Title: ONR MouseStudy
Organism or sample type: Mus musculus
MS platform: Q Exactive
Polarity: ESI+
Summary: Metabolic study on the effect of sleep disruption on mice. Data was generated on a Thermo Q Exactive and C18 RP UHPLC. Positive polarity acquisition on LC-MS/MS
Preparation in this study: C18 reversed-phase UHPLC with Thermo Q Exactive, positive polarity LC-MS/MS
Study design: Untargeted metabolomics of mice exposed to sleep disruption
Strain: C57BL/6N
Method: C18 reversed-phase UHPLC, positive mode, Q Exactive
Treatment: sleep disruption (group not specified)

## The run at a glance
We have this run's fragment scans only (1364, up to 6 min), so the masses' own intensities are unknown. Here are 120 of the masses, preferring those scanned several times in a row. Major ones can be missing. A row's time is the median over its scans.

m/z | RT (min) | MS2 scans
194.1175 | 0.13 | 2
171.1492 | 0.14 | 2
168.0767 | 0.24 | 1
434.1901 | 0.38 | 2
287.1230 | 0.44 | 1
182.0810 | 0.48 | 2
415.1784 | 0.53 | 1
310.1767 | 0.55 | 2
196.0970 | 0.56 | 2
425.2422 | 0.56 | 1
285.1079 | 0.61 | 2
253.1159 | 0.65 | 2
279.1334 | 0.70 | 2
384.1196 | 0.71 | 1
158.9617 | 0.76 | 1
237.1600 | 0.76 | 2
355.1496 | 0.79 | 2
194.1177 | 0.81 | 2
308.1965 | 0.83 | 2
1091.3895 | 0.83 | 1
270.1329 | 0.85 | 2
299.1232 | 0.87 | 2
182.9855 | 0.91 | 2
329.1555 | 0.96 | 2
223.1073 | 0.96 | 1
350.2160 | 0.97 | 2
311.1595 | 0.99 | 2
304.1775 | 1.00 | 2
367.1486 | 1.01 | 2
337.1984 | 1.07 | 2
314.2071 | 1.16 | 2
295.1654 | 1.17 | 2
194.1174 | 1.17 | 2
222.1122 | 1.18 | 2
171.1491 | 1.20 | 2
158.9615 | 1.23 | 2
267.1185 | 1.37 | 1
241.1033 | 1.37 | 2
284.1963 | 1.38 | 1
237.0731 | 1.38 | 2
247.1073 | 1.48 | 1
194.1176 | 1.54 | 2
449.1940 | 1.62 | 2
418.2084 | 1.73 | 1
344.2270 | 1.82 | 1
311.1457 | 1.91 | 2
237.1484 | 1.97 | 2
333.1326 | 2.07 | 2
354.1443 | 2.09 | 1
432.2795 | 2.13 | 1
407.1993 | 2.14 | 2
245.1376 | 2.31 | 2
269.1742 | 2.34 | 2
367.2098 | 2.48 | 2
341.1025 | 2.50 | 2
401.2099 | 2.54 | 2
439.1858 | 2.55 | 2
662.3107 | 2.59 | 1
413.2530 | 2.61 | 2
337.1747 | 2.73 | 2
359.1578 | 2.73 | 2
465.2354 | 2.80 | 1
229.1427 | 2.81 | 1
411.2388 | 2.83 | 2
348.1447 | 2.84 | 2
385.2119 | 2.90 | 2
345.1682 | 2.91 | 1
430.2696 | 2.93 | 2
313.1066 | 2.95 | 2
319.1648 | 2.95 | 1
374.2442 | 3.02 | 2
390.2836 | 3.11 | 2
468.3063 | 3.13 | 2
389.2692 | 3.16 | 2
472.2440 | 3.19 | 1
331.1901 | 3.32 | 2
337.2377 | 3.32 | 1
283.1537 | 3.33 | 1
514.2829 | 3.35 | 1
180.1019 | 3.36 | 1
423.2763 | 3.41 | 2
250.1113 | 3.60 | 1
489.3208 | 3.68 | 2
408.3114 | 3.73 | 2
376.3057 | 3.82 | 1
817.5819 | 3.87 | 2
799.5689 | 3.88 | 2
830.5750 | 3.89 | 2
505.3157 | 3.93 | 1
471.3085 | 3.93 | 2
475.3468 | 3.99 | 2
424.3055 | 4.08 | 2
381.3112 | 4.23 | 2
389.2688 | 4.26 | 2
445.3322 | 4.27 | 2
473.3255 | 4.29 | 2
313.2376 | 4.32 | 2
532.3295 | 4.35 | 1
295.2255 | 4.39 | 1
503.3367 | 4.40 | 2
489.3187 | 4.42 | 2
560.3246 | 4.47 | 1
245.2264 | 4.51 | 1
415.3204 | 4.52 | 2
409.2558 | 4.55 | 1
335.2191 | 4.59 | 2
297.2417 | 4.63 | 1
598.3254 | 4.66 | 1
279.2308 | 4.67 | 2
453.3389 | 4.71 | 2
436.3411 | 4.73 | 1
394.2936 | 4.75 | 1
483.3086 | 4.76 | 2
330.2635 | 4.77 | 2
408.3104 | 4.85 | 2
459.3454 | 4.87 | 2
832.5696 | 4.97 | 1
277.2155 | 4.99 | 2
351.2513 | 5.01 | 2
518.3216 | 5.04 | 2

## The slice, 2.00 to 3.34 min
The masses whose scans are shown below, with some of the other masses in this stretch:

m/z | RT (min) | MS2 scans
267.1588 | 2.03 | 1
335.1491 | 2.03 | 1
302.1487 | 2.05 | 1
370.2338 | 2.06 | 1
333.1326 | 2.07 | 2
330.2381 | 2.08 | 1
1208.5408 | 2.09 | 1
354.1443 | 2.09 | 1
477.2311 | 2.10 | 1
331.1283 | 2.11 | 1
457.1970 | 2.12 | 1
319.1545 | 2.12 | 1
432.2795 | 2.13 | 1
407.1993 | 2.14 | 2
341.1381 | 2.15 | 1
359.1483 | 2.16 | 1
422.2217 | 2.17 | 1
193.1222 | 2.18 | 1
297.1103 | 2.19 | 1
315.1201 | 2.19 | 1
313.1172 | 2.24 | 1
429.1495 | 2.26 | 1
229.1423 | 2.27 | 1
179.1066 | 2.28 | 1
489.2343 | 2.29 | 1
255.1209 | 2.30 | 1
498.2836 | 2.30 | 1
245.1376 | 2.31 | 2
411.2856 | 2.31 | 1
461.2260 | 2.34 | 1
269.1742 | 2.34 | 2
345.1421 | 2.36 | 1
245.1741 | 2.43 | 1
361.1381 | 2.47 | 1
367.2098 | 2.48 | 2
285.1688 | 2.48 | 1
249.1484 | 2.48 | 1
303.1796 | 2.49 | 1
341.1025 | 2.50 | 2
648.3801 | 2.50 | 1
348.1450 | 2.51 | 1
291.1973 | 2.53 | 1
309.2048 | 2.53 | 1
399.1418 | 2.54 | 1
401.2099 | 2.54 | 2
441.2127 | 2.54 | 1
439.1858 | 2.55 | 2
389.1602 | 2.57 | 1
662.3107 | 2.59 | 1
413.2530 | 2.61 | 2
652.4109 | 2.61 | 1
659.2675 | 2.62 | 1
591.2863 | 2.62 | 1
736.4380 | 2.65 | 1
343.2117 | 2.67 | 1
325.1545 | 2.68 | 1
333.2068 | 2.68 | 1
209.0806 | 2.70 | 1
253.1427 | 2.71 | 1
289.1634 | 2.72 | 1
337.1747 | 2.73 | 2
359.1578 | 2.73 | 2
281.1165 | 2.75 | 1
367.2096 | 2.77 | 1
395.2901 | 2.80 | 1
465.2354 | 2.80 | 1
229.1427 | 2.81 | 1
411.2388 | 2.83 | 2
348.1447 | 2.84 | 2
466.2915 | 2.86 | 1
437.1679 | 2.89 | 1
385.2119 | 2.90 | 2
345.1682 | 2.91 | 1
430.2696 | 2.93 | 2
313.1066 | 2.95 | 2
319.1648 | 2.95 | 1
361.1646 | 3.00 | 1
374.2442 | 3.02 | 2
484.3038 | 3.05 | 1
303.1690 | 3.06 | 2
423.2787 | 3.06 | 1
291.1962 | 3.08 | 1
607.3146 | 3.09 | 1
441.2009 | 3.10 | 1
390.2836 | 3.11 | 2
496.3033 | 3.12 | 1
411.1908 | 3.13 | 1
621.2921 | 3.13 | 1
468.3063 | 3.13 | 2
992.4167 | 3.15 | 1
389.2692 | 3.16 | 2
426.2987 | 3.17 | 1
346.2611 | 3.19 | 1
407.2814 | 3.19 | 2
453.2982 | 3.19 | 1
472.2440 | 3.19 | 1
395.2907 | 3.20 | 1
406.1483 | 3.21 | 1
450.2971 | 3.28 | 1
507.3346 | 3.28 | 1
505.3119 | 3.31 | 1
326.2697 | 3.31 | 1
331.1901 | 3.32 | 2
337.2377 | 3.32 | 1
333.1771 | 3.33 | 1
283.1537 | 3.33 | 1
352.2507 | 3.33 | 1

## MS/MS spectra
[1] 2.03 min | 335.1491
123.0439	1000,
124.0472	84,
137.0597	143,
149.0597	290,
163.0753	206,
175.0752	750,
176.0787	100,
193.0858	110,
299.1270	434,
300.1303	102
Assigned ions: 175.0752 C11H11O2+, 123.0439 C7H7O2+. C18H23O6+; most likely C18H22O6 as [M+H]+. No structure assigned.

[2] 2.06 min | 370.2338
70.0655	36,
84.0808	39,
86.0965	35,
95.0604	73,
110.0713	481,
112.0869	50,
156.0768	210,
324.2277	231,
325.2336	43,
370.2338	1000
Ion formula probably C18H32N3O5+.

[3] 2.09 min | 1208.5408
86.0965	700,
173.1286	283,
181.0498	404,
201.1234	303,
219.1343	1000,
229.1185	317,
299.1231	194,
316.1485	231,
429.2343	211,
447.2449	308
Low-mass fragments fit 86.0965 C5H12N+.

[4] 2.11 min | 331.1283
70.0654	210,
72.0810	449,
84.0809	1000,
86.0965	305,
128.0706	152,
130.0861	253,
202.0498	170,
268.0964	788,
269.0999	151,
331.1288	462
Formula only (level 4): C17H18N2O5, [M+H]+.

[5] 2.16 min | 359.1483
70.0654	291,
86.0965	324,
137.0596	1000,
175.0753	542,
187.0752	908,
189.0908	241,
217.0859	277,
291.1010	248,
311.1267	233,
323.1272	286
Losses from the precursor: 2 H2O to 323.1272. Low-mass fragments fit 86.0965 C5H12N+, 70.0654 C4H8N+.

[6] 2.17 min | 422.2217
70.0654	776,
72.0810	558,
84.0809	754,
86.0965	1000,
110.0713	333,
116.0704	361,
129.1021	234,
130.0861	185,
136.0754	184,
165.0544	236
Low-mass fragments fit 116.0704 C5H10NO2+, 86.0965 C5H12N+, 84.0809 C5H10N+, 72.0810 C4H10N+, 70.0654 C4H8N+.

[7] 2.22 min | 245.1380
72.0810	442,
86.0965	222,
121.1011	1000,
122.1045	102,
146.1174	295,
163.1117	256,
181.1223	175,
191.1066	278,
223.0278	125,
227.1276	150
Losses from the precursor: H2O to 227.1276, 3 H2O to 191.1066, CH2O2 + H2O to 181.1223. Low-mass fragments fit 86.0965 C5H12N+, 72.0810 C4H10N+.

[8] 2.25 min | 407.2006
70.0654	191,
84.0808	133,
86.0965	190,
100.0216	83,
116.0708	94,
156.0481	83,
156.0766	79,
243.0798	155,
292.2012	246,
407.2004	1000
Ion formula probably C16H28N6NaO5+. This spectrum alone may not be enough to confirm it.

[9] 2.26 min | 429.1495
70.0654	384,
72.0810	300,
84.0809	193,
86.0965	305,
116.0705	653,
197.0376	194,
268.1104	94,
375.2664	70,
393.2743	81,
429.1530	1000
Tentative formulas, best first: C18H25N2O10+, score 0.45. Low-mass fragments fit 116.0705 C5H10NO2+, 86.0965 C5H12N+, 84.0809 C5H10N+, 72.0810 C4H10N+, 70.0654 C4H8N+.

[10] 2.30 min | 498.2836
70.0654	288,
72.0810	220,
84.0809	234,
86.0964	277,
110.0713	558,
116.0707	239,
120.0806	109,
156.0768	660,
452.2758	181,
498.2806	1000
Low-mass fragments fit 116.0707 C5H10NO2+, 86.0964 C5H12N+, 84.0809 C5H10N+, 72.0810 C4H10N+, 70.0654 C4H8N+.

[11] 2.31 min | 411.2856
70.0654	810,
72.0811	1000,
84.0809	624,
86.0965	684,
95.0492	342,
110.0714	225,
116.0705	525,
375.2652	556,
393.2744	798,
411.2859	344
Peaks explained: 72.0811 C4H10N+, 70.0654 C4H8N+. Ion formula probably C22H39N2O5+.

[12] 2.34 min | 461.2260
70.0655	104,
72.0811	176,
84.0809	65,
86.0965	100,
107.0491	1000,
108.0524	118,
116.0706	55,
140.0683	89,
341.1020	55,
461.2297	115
C24H33N2O7+; most likely C24H32N2O7 as [M+H]+. No structure assigned. A better scan would help confirm this.

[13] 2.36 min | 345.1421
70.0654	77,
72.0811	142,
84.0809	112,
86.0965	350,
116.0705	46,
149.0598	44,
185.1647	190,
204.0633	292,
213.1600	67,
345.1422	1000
Tentative formulas, best first: C16H22N2NaO5+, score 0.14. Low-mass fragments fit 116.0705 C5H10NO2+, 86.0965 C5H12N+, 84.0809 C5H10N+, 72.0811 C4H10N+, 70.0654 C4H8N+.

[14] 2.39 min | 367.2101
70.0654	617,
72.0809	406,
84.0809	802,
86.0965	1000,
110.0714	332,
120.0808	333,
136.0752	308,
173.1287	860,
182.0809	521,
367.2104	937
Low-mass fragments fit 120.0808 C8H10N+, 86.0965 C5H12N+, 84.0809 C5H10N+, 72.0809 C4H10N+, 70.0654 C4H8N+.

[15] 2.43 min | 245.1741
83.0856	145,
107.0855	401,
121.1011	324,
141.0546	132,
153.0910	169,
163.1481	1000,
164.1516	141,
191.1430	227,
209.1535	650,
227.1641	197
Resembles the [M+H]+ spectrum of 3-hydroxylauric acid (CCCCCCCCCC(O)CC(=O)O, m/z 217.1798); the precursor differs by +CO. 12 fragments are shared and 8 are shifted. So [M+H]+ of C13H24O4. The scaffold is a hypothesis.

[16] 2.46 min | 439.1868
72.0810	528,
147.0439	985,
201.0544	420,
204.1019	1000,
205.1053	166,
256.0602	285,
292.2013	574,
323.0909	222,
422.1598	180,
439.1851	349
C24H27N2O6+; most likely C24H26N2O6 as [M+H]+. No structure assigned. A better scan would help confirm this.

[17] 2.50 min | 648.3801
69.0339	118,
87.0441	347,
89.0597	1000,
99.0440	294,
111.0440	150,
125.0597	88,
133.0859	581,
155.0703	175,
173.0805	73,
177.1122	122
C28H58NO15+; most likely C28H54O15 as [M+NH4]+. No structure assigned.
Candidates for C28H54O15 [M+NH4]+, with the chance of each:
- OCCOCCOCCOCCOCCOCCOC1COC2C(OCCOCCOCCOCCOCCO)COC12 (in silico): 0.14
- something else: 0.86

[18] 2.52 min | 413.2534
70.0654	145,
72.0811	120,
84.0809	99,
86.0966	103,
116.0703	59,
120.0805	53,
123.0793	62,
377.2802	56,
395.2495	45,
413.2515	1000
Tentative formulas, best first: C23H33N4O3+, score 0.08. Low-mass fragments fit 116.0703 C5H10NO2+, 86.0966 C5H12N+, 84.0809 C5H10N+, 72.0811 C4H10N+, 70.0654 C4H8N+.

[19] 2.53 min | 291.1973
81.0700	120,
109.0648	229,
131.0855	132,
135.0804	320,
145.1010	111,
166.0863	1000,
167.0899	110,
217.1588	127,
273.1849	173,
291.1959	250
Assigned product ions: 273.1849 C18H25O2+, 135.0804 C9H11O+, 109.0648 C7H9O+. Ion formula C18H27O3+; adduct and structure open.

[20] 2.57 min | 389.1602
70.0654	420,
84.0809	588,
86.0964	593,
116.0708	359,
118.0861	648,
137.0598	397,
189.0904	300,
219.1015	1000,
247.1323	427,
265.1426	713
Tentative formulas, best first: C22H21N4O3+, score 0.61. Top candidate: [M+H]+ of C22H20N4O3. If C22H21N4O3+: fragments: 219.1015 C13H15O3+, 137.0598 C8H9O2+, 118.0861 C5H12NO2+, 86.0964 C5H12N+, 84.0809 C5H10N+, 70.0654 C4H8N+.

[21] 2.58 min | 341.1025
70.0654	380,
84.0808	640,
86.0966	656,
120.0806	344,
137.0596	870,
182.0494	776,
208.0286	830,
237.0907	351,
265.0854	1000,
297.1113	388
Low-mass fragments fit 120.0806 C8H10N+, 86.0966 C5H12N+, 84.0808 C5H10N+, 70.0654 C4H8N+.

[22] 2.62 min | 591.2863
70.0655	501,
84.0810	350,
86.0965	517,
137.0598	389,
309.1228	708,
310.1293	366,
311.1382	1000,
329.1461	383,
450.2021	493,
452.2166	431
Low-mass fragments fit 86.0965 C5H12N+, 84.0810 C5H10N+, 70.0655 C4H8N+.

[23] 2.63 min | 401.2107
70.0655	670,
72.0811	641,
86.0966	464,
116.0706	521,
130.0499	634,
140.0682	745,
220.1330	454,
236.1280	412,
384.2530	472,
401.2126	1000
Low-mass fragments fit 130.0499 C5H8NO3+, 116.0706 C5H10NO2+, 86.0966 C5H12N+, 72.0811 C4H10N+, 70.0655 C4H8N+.

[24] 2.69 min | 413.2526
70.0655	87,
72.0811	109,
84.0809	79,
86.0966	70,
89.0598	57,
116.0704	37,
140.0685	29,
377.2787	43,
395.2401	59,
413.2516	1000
Low-mass fragments fit 89.0598 C4H9O2+, 86.0966 C5H12N+, 84.0809 C5H10N+, 72.0811 C4H10N+, 70.0655 C4H8N+.

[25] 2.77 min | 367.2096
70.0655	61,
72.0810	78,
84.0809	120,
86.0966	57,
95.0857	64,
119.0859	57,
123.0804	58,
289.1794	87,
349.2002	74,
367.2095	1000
Losses from the precursor: H2O to 349.2002. Low-mass fragments fit 95.0857 C7H11+, 86.0966 C5H12N+, 84.0809 C5H10N+, 72.0810 C4H10N+, 70.0655 C4H8N+.

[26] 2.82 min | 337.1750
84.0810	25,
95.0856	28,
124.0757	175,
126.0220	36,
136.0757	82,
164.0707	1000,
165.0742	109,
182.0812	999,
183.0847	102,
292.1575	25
Ion formula probably C17H25N2O5+. This ion alone may not settle the call.

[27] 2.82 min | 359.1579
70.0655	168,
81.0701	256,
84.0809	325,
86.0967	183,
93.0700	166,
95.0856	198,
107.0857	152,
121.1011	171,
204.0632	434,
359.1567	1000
Ion formula probably C17H24N2NaO5+. A better scan would help confirm this.

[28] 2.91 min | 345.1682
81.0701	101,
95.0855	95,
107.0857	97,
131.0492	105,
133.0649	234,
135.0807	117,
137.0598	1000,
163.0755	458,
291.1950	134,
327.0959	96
Ion formula C20H25O5+; adduct and structure open.
Candidates for C20H26O6 [M+H-H2O]+, with the chance of each:
- Secoisolariciresinol, COc1cc(CC(CO)C(CO)Cc2ccc(O)c(OC)c2)ccc1O: 0.20
- something else: 0.80

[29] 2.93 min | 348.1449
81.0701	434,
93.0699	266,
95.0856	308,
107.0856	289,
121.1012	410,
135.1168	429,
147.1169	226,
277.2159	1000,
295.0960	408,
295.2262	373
Fragment formulas: 295.0960 C18H15O4+, 135.1168 C10H15+, 95.0856 C7H11+, 81.0701 C6H9+. C18H22NO6+; most likely C18H18O6 as [M+NH4]+. No structure assigned.

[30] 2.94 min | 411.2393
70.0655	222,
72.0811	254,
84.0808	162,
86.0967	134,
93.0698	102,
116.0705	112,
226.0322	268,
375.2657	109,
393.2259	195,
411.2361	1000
Low-mass fragments fit 116.0705 C5H10NO2+, 86.0967 C5H12N+, 84.0808 C5H10N+, 72.0811 C4H10N+, 70.0655 C4H8N+.

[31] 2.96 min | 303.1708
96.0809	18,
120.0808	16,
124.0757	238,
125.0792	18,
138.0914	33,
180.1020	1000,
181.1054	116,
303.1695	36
Assigned ions: 180.1020 C10H14NO2+, 124.0757 C7H10NO+. Ion formula probably C17H23N2O3+.

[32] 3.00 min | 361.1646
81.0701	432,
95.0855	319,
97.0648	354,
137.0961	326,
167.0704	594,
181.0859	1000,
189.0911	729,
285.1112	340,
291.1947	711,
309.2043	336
Ion formula probably C20H25O6+. A better scan would help confirm this.

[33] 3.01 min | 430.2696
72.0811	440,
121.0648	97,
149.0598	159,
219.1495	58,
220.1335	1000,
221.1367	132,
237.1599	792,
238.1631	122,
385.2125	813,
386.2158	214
Tentative formulas, best first: C24H36N3O4+, score 0.21. Losses from the precursor: C2H7N to 385.2125. Low-mass fragments fit 72.0811 C4H10N+.

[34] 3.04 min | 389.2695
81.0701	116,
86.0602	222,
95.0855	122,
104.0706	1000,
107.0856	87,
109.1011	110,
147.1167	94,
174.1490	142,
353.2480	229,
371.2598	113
Ion formula probably C24H37O4+. A better scan would help confirm this. Some main peaks are unassigned, so the spectrum may be mixed.

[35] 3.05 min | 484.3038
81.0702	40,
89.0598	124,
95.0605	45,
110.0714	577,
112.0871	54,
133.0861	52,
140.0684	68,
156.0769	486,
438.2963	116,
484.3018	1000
C24H42N3O7+; most likely C24H41N3O7 as [M+H]+. No structure assigned.
Candidates for C24H41N3O7 [M+H]+, with the chance of each:
- CC(CCCCCCCCCC(=O)NC(Cc1cnc[nH]1)C(=O)O)OC1OC(C)C(O)CC1O (in silico): 0.11
- something else: 0.89

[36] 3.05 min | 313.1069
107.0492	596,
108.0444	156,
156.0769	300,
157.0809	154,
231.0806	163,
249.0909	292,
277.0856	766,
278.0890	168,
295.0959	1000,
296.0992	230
C18H17O5+; most likely C18H16O5 as [M+H]+. No structure assigned.

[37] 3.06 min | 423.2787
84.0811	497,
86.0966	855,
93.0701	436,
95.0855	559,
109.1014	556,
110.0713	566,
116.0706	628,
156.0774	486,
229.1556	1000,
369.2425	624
Low-mass fragments fit 116.0706 C5H10NO2+, 109.1014 C8H13+, 95.0855 C7H11+, 86.0966 C5H12N+, 84.0811 C5H10N+.

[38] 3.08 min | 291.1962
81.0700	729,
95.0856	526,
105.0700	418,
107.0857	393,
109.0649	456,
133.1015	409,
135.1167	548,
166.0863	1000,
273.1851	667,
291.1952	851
Losses from the precursor: H2O to 273.1851. Low-mass fragments fit 135.1167 C10H15+, 107.0857 C8H11+, 105.0700 C8H9+, 95.0856 C7H11+, 81.0700 C6H9+.

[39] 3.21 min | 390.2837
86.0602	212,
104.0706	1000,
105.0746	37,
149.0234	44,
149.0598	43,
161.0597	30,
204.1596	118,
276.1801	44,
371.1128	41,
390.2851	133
Tentative formulas, best first: C20H40NO6+, score 0.45. Low-mass fragments fit 104.0706 C4H10NO2+, 86.0602 C4H8NO+.

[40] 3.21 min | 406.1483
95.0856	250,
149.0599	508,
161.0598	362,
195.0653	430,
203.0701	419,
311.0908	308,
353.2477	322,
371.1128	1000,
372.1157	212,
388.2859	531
C20H24NO8+; most likely C20H20O8 as [M+NH4]+. No structure assigned. A better scan would help confirm this.
Candidates for C20H20O8 [M+NH4]+, with the chance of each:
- COc1cc(C2Oc3c(OC)cc(CCC(=O)O)cc3C2C(=O)O)ccc1O (in silico): 0.08
- COc1cc(C2C(C(=O)O)C(c3ccc(O)c(OC)c3)C2C(=O)O)ccc1O: 0.05
- something else: 0.87

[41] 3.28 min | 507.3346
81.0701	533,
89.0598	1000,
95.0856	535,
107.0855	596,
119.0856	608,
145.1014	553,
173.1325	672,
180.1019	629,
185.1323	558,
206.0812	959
Low-mass fragments fit 173.1325 C13H17+, 145.1014 C11H13+, 119.0856 C9H11+, 107.0855 C8H11+, 89.0598 C4H9O2+.

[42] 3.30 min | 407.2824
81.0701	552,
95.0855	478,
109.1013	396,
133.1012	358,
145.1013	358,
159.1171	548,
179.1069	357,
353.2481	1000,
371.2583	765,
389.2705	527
Losses from the precursor: H2O to 389.2705. Low-mass fragments fit 159.1171 C12H15+, 145.1013 C11H13+, 109.1013 C8H13+, 95.0855 C7H11+, 81.0701 C6H9+.

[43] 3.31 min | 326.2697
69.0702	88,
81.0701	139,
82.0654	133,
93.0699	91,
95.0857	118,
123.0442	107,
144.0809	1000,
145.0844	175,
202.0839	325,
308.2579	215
Peaks explained: 308.2579 C19H34NO2+, 144.0809 C10H10N+, 81.0701 C6H9+. Ion formula C19H36NO3+; adduct and structure open.

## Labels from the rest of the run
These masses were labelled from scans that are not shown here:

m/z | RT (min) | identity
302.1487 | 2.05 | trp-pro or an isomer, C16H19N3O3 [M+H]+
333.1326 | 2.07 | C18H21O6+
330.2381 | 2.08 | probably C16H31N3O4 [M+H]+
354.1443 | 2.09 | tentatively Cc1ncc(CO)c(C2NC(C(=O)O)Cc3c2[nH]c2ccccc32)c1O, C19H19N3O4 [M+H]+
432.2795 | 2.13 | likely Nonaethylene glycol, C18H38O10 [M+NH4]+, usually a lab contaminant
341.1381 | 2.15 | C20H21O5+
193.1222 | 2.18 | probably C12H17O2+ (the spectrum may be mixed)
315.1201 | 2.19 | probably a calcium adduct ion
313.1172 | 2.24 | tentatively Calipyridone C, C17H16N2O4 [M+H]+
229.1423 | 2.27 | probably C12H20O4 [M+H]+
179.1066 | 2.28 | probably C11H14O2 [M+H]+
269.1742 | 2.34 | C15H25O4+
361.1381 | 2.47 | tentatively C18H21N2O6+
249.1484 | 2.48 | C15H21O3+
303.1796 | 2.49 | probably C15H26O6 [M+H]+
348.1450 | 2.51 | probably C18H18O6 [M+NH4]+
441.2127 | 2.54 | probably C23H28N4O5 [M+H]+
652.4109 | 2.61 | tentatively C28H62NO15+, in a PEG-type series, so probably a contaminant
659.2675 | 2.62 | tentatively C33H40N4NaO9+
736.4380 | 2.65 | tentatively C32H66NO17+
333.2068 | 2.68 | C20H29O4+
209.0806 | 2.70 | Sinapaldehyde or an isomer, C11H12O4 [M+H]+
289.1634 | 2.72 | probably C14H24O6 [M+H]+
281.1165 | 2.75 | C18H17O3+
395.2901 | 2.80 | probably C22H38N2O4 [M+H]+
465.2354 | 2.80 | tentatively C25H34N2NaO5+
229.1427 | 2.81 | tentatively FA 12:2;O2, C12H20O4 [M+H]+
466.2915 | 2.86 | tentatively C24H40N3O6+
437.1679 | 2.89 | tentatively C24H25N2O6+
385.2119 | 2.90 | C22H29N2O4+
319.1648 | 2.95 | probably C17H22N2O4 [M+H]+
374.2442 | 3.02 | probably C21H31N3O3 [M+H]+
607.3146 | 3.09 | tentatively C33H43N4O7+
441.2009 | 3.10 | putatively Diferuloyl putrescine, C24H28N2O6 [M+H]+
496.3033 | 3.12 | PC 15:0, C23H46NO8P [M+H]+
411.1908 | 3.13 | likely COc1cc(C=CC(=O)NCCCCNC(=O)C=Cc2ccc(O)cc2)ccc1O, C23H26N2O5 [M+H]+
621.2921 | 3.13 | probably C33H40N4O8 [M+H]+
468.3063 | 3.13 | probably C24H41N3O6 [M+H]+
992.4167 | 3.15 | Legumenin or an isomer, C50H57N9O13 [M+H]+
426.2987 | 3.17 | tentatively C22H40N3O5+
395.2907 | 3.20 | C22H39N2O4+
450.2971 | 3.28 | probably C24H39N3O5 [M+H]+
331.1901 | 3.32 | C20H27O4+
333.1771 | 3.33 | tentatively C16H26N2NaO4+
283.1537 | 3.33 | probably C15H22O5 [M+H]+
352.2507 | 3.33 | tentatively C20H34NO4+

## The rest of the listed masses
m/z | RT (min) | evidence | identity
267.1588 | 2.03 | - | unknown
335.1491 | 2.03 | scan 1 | probably C18H22O6 [M+H]+
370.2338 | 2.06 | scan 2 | tentatively C18H32N3O5+
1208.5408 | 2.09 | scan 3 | unknown
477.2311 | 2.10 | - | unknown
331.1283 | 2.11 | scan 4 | probably C17H18N2O5 [M+H]+
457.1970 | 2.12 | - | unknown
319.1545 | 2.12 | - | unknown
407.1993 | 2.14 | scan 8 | tentatively C16H28N6NaO5+
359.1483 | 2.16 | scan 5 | unknown
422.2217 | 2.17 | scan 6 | unknown
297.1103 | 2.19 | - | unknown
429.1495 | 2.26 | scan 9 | unknown
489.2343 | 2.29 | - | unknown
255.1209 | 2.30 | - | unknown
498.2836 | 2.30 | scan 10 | unknown
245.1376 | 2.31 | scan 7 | unknown
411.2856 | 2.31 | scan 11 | tentatively C22H39N2O5+
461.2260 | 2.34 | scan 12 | probably C24H32N2O7 [M+H]+
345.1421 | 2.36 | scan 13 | unknown
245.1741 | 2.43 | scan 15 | probably C13H24O4 [M+H]+
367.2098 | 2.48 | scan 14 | unknown
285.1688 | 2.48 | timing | probably [M+H-H2O]+ of the molecule that gives 303.1796 (C15H26O6)
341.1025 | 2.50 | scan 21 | unknown
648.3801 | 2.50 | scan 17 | probably C28H54O15 [M+NH4]+
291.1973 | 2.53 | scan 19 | C18H27O3+
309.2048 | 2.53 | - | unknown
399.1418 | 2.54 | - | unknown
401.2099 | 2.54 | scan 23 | unknown
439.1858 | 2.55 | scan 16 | probably C24H26N2O6 [M+H]+
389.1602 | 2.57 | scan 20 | unknown
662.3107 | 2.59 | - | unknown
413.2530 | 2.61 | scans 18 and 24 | unknown
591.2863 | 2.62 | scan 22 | unknown
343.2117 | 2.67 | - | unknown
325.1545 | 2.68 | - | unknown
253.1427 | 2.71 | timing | probably [M+H-2H2O]+ of the molecule that gives 289.1634 (C14H24O6)
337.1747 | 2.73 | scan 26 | tentatively C17H25N2O5+
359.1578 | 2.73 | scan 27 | tentatively C17H24N2NaO5+
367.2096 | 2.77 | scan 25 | unknown
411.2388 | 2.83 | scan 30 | unknown
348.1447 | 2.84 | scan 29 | probably C18H18O6 [M+NH4]+
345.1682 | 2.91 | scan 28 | C20H25O5+
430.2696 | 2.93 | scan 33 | unknown
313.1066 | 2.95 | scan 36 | probably C18H16O5 [M+H]+
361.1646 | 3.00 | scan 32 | tentatively C20H25O6+
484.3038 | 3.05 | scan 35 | probably C24H41N3O7 [M+H]+
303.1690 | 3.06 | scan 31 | tentatively C17H23N2O3+
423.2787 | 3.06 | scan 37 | unknown
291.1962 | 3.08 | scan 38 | unknown
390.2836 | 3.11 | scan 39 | unknown
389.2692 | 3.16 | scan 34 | tentatively C24H37O4+ (the spectrum may be mixed)
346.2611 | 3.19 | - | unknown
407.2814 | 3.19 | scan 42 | unknown
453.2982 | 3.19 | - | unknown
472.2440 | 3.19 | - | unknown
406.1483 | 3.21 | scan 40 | probably C20H20O8 [M+NH4]+
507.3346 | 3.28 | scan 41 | unknown
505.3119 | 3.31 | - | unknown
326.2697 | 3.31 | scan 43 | C19H36NO3+
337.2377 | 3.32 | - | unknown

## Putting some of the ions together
- At 2.49 min, 2 masses probably come from one molecule, C15H26O6: 303.1796 [M+H]+ and 285.1688 [M+H-H2O]+.
- At 2.72 min, 2 masses probably come from one molecule, C14H24O6: 289.1634 [M+H]+ and 253.1427 [M+H-2H2O]+.